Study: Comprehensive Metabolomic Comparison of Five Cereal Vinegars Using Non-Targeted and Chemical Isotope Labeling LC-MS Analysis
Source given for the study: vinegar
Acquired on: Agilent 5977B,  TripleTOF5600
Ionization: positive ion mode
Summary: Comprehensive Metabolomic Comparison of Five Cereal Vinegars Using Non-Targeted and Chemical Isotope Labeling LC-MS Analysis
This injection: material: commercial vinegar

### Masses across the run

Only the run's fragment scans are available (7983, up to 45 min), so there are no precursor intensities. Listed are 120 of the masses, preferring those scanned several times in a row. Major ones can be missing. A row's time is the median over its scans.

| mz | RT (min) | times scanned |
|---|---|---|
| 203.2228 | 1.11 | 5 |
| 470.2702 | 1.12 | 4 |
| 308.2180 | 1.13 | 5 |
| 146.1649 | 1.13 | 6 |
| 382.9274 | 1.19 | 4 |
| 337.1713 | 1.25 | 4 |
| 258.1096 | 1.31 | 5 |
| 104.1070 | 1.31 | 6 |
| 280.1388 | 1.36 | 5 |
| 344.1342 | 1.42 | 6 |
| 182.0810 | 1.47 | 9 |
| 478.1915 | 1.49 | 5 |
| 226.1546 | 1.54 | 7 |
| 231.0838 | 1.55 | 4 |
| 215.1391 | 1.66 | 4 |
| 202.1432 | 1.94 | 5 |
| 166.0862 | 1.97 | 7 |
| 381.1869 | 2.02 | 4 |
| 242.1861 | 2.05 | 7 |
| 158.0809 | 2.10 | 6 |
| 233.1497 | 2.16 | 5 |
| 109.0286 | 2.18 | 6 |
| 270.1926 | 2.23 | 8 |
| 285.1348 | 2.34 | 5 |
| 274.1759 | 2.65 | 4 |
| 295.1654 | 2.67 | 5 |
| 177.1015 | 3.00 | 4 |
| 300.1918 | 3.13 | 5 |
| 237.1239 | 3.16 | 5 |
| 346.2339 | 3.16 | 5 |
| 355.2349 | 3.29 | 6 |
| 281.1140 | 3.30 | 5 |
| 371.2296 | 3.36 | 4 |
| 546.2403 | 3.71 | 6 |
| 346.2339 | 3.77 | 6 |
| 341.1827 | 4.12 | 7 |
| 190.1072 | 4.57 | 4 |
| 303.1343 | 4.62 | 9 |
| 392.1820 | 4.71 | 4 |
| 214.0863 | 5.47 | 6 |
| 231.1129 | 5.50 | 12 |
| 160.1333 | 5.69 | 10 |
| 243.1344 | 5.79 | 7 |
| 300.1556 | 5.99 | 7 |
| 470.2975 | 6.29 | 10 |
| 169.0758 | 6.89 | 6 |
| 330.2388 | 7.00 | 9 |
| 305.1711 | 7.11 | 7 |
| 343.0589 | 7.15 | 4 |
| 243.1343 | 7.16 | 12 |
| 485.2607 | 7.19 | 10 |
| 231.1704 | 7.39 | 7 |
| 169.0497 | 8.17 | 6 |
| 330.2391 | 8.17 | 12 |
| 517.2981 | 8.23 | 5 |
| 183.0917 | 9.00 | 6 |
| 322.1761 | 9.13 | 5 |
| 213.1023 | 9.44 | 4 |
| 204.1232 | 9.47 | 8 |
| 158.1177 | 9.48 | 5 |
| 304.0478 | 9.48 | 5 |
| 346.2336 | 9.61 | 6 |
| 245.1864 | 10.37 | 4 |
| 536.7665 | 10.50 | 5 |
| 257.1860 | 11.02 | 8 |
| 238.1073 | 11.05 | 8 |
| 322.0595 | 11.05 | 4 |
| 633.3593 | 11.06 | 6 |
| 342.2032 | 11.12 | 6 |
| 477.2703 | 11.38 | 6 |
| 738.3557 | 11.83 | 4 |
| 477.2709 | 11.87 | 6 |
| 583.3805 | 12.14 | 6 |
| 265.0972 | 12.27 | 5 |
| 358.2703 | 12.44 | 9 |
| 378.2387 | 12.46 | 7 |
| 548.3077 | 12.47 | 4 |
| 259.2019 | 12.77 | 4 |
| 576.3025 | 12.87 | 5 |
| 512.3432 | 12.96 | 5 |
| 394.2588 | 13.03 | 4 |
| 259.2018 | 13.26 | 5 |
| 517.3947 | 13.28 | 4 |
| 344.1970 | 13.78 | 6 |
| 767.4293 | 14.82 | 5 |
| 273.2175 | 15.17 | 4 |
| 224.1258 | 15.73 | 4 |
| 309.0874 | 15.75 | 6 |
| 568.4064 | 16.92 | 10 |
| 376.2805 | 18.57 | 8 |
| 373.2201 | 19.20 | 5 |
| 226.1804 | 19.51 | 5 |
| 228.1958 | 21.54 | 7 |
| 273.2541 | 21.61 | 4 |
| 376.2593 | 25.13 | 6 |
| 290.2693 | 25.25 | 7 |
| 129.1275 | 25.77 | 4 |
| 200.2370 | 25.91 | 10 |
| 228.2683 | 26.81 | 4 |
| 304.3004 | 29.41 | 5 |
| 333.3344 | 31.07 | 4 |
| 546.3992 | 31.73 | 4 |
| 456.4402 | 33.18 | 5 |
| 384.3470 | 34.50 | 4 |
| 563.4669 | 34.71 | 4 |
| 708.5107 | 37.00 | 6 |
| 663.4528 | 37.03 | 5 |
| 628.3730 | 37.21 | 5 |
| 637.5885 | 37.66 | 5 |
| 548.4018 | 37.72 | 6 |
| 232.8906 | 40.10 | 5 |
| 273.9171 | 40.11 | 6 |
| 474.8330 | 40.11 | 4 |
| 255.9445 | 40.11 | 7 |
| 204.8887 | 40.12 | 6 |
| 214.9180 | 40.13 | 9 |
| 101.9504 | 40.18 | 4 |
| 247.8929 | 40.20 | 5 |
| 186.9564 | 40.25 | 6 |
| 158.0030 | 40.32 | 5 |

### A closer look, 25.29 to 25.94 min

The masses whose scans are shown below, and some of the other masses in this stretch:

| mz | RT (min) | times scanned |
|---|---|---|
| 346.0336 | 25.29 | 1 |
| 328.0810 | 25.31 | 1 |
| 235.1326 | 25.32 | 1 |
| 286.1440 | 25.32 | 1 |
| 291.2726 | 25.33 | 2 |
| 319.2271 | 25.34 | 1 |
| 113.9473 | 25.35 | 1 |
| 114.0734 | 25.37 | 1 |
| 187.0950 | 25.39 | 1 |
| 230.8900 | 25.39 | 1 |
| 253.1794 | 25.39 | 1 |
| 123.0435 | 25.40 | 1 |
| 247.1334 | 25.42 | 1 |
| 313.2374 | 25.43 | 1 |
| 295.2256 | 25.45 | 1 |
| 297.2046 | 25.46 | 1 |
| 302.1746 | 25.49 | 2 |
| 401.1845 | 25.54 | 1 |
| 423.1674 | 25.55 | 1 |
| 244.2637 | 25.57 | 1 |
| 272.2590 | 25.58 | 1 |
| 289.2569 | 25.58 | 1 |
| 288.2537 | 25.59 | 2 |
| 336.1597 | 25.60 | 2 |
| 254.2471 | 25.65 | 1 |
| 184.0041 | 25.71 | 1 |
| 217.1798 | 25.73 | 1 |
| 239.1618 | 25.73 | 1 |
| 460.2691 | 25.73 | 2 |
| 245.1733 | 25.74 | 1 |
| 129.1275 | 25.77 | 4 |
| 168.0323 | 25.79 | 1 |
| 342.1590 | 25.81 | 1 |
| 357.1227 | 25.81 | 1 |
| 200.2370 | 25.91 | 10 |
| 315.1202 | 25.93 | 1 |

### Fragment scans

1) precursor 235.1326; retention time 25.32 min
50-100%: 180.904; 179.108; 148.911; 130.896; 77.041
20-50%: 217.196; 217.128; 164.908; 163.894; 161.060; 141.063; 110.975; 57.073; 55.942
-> C14H19O3+; most likely C14H18O3 as [M+H]+. No structure assigned. Much of the strong signal is not assigned to this ion.

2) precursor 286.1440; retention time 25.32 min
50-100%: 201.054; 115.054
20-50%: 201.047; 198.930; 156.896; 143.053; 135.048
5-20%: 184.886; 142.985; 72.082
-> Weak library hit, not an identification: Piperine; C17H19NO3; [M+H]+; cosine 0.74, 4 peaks. Formula candidates: C17H20NO3+, score 0.66. Top candidate: [M+H]+ of C17H19NO3. If C17H20NO3+: assigned product ions: 201.054 C12H9O3+, 115.054 C9H7+, 72.082 C4H10N+.

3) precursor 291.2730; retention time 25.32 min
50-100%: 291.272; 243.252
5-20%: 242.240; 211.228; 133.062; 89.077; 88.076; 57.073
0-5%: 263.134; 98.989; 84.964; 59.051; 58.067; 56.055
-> Ion formula probably C16H36NO3+. What was isolated is the M+1 isotope of that ion.

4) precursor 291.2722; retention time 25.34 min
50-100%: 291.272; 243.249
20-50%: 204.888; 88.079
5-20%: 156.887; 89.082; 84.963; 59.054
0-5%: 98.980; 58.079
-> Ion formula probably C16H36NO3+. What was isolated is the M+1 isotope of that ion.

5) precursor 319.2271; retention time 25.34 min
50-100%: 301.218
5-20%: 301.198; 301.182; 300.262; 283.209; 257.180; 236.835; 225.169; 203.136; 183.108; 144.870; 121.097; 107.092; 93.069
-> C20H31O3+; most likely C20H30O3 as [M+H]+. No structure assigned.
Fragment ions: 301.218 = C20H29O2+; 93.069 = C7H9+

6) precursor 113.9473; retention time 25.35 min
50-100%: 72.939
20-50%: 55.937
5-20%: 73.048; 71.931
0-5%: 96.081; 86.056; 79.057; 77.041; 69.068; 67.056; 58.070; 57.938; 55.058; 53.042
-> Reads as inorganic or metal-containing ion.

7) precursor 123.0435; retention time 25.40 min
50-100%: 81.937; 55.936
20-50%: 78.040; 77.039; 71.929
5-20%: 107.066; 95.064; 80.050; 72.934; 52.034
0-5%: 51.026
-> Neutral losses: CH2O2 to 77.039. Fragments with one fitting formula: 77.039 C6H5+.

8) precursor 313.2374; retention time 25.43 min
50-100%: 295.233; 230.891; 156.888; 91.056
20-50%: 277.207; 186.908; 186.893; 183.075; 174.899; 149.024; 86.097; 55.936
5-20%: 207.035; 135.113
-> Fragments with one fitting formula: 86.097 C5H12N+. Commonly read as 86.097 (leucine or isoleucine immonium), though other structures fit.

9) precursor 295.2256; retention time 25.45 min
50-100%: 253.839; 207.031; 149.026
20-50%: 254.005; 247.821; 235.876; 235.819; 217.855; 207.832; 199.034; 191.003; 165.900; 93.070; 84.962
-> Ion formula probably C18H31O3+. This spectrum alone may not be enough to confirm it. Much of the strong signal is not assigned to this ion.

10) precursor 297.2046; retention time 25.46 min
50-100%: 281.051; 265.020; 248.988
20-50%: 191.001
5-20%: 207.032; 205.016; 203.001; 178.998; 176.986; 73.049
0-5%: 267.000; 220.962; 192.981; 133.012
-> Reads as siloxane background ion. This scan alone may not settle the call.

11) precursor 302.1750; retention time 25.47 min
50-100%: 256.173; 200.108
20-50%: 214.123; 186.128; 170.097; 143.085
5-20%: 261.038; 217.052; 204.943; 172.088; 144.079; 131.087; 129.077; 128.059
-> The ion is C18H24NO3+. This scan alone may not settle the call.

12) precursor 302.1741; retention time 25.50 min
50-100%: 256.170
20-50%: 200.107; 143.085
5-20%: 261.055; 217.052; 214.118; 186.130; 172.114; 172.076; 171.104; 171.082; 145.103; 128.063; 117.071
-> C18H24NO3+; most likely C18H23NO3 as [M+H]+. No structure assigned.
Fragment ions: 256.170 = C17H22NO+; 200.107 = C13H14NO+; 172.076 = C11H10NO+; 171.082 = C12H11O+; 145.103 = C11H13+; 143.085 = C11H11+; 128.063 = C10H8+•; 117.071 = C9H9+

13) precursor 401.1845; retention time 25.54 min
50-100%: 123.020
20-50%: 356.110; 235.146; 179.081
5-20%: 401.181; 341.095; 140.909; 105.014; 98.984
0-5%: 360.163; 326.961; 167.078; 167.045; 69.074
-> Probably not a sample metabolite as such: calcium adduct ion, CaC18H33O7+.

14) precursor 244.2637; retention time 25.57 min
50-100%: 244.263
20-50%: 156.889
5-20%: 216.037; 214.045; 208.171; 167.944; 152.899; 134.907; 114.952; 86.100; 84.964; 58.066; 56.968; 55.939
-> Ion formula probably C15H34NO+.

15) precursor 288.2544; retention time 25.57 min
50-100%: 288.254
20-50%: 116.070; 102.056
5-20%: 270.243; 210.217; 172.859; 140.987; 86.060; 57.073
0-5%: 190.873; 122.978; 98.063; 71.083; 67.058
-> C16H34NO3+; most likely C16H33NO3 as [M+H]+. No structure assigned.
Fragment ions: 288.254 = C16H34NO3+ (precursor); 270.243 = C16H32NO2+; 116.070 = C5H10NO2+; 102.056 = C4H8NO2+; 86.060 = C4H8NO+

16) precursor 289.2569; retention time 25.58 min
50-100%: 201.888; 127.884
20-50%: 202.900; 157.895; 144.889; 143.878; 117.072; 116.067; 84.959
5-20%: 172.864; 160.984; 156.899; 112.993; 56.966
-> Ion formula probably C16H34NO3+. What was isolated is the M+1 isotope of that ion.

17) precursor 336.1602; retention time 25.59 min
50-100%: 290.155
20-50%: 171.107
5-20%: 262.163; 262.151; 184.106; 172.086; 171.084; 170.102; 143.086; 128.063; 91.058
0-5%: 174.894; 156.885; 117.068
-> Neutral losses: CH2O2 to 290.155. Fragments with one fitting formula: 143.086 C11H11+.

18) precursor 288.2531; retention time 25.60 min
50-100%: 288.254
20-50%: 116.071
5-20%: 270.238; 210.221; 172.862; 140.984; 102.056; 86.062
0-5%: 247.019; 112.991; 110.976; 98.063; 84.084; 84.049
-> C16H34NO3+; most likely C16H33NO3 as [M+H]+. No structure assigned.
Fragment ions: 288.254 = C16H34NO3+ (precursor); 210.221 = C14H28N+; 116.071 = C5H10NO2+; 102.056 = C4H8NO2+

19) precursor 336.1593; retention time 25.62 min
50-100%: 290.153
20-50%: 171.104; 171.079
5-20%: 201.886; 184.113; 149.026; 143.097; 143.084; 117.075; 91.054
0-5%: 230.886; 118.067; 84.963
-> Ion formula probably C21H22NO3+.
Fragment ions: 290.153 = C20H20NO+; 184.113 = C13H14N+; 171.104 = C12H13N+•; 91.054 = C7H7+
Chance of each structure for C21H21NO3 [M+H]+: COc1ccc2c(c1)c1c(n2Cc2ccccc2)CCCC1C(=O)O 0.18; none of these 0.82

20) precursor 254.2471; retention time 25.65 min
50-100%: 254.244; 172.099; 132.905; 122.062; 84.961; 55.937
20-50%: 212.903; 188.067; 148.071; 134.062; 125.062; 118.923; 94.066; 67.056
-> No annotation.

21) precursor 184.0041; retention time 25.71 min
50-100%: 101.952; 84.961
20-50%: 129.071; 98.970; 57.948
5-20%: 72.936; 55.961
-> Reads as inorganic or metal-containing ion.

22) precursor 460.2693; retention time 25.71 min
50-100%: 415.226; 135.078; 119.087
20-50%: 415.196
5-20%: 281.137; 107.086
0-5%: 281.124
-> The ion is C26H38NO6+.

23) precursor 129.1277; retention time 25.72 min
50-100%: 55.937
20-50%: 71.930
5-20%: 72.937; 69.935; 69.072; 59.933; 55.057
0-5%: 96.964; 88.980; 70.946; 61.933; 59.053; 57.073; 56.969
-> C8H17O+; most likely C8H16O as [M+H]+. No structure assigned. Much of the strong signal is not assigned to this ion.

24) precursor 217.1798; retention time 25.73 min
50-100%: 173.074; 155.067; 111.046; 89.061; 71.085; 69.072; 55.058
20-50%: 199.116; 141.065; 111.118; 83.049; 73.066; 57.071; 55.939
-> The ion is C12H25O3+. This scan alone may not settle the call. Much of the strong signal is not assigned to this ion.

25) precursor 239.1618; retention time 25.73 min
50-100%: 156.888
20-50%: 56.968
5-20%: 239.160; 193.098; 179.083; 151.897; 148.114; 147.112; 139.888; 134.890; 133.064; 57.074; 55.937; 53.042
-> The ion is C12H24NaO3+. This ion alone may not settle the call. Much of the strong signal is not assigned to this ion.

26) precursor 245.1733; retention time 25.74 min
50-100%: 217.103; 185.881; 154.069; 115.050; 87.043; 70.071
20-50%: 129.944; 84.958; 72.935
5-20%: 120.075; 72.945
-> Fragments with one fitting formula: 87.043 C4H7O2+.

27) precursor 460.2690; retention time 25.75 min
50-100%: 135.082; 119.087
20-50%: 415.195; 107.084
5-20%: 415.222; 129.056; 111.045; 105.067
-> The ion is C26H38NO6+. This scan alone may not settle the call.

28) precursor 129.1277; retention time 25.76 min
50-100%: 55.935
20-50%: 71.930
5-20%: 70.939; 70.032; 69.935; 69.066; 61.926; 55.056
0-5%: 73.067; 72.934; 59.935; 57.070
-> C8H17O+; most likely C8H16O as [M+H]+. No structure assigned. Much of the strong signal is not assigned to this ion.

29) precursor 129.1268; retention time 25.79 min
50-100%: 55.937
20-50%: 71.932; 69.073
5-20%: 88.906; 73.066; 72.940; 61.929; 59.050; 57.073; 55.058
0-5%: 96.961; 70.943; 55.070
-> C8H17O+; most likely C8H16O as [M+H]+. No structure assigned. Much of the strong signal is not assigned to this ion.

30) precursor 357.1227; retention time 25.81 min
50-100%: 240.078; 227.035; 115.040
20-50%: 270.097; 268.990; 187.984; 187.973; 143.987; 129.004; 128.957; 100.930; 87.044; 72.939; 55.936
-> Fragments with one fitting formula: 115.040 C5H7O3+, 87.044 C4H7O2+.

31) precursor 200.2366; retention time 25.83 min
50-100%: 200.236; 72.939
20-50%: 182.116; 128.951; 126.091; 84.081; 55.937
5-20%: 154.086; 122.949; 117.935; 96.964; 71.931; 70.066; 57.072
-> Ion formula probably C13H30N+. Much of the strong signal is not assigned to this ion.

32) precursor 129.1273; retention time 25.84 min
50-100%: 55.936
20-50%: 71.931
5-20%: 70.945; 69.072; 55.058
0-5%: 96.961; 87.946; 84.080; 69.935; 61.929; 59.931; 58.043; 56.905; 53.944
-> C8H17O+; most likely C8H16O as [M+H]+. No structure assigned. Much of the strong signal is not assigned to this ion.

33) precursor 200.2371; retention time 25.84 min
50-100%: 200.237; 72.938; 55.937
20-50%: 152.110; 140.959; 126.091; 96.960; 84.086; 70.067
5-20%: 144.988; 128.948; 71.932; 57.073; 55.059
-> Ion formula probably C13H30N+. Much of the strong signal is not assigned to this ion.

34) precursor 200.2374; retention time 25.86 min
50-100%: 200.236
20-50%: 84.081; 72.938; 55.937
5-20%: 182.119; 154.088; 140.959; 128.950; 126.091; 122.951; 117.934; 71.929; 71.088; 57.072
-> Ion formula probably C13H30N+. Much of the strong signal is not assigned to this ion.

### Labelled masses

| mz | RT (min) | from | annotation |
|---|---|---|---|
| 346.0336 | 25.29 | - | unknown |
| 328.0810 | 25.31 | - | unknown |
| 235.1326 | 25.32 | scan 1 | probably C14H18O3 [M+H]+ (the spectrum may be mixed) |
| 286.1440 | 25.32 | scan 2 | unknown |
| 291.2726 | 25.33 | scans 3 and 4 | perhaps an isotope peak of C16H36NO3+ |
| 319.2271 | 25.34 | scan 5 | probably C20H30O3 [M+H]+ |
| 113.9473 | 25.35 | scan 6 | probably an inorganic or metal-containing ion |
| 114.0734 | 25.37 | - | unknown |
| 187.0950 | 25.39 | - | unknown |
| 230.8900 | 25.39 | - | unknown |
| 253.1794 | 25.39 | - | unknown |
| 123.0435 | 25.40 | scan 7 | unknown |
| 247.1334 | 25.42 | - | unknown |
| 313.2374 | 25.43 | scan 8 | unknown |
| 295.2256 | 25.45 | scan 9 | tentatively C18H31O3+ (the spectrum may be mixed) |
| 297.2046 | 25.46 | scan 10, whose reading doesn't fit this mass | unknown |
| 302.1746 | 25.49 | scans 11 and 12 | probably C18H23NO3 [M+H]+ |
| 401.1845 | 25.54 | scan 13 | probably a calcium adduct ion |
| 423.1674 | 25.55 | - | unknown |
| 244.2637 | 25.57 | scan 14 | tentatively C15H34NO+ |
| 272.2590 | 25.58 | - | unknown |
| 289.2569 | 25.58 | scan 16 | perhaps an isotope peak of C16H34NO3+ |
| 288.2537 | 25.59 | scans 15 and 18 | probably C16H33NO3 [M+H]+ |
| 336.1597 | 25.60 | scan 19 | tentatively C21H22NO3+ |
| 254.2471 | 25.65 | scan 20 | unknown |
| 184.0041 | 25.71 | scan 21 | probably an inorganic or metal-containing ion |
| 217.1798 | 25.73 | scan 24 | probably C12H25O3+ (the spectrum may be mixed) |
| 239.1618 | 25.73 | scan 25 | probably C12H24NaO3+ (the spectrum may be mixed) |
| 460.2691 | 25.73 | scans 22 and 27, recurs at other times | probably C26H38NO6+ (perhaps background, or a peak's tail) |
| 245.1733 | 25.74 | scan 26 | unknown |
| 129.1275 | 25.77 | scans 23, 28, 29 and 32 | probably C8H16O [M+H]+ (the spectrum may be mixed) |
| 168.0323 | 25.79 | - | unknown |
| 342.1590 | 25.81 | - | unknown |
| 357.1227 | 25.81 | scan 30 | unknown |
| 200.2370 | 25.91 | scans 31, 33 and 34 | tentatively C13H30N+ (the spectrum may be mixed) |
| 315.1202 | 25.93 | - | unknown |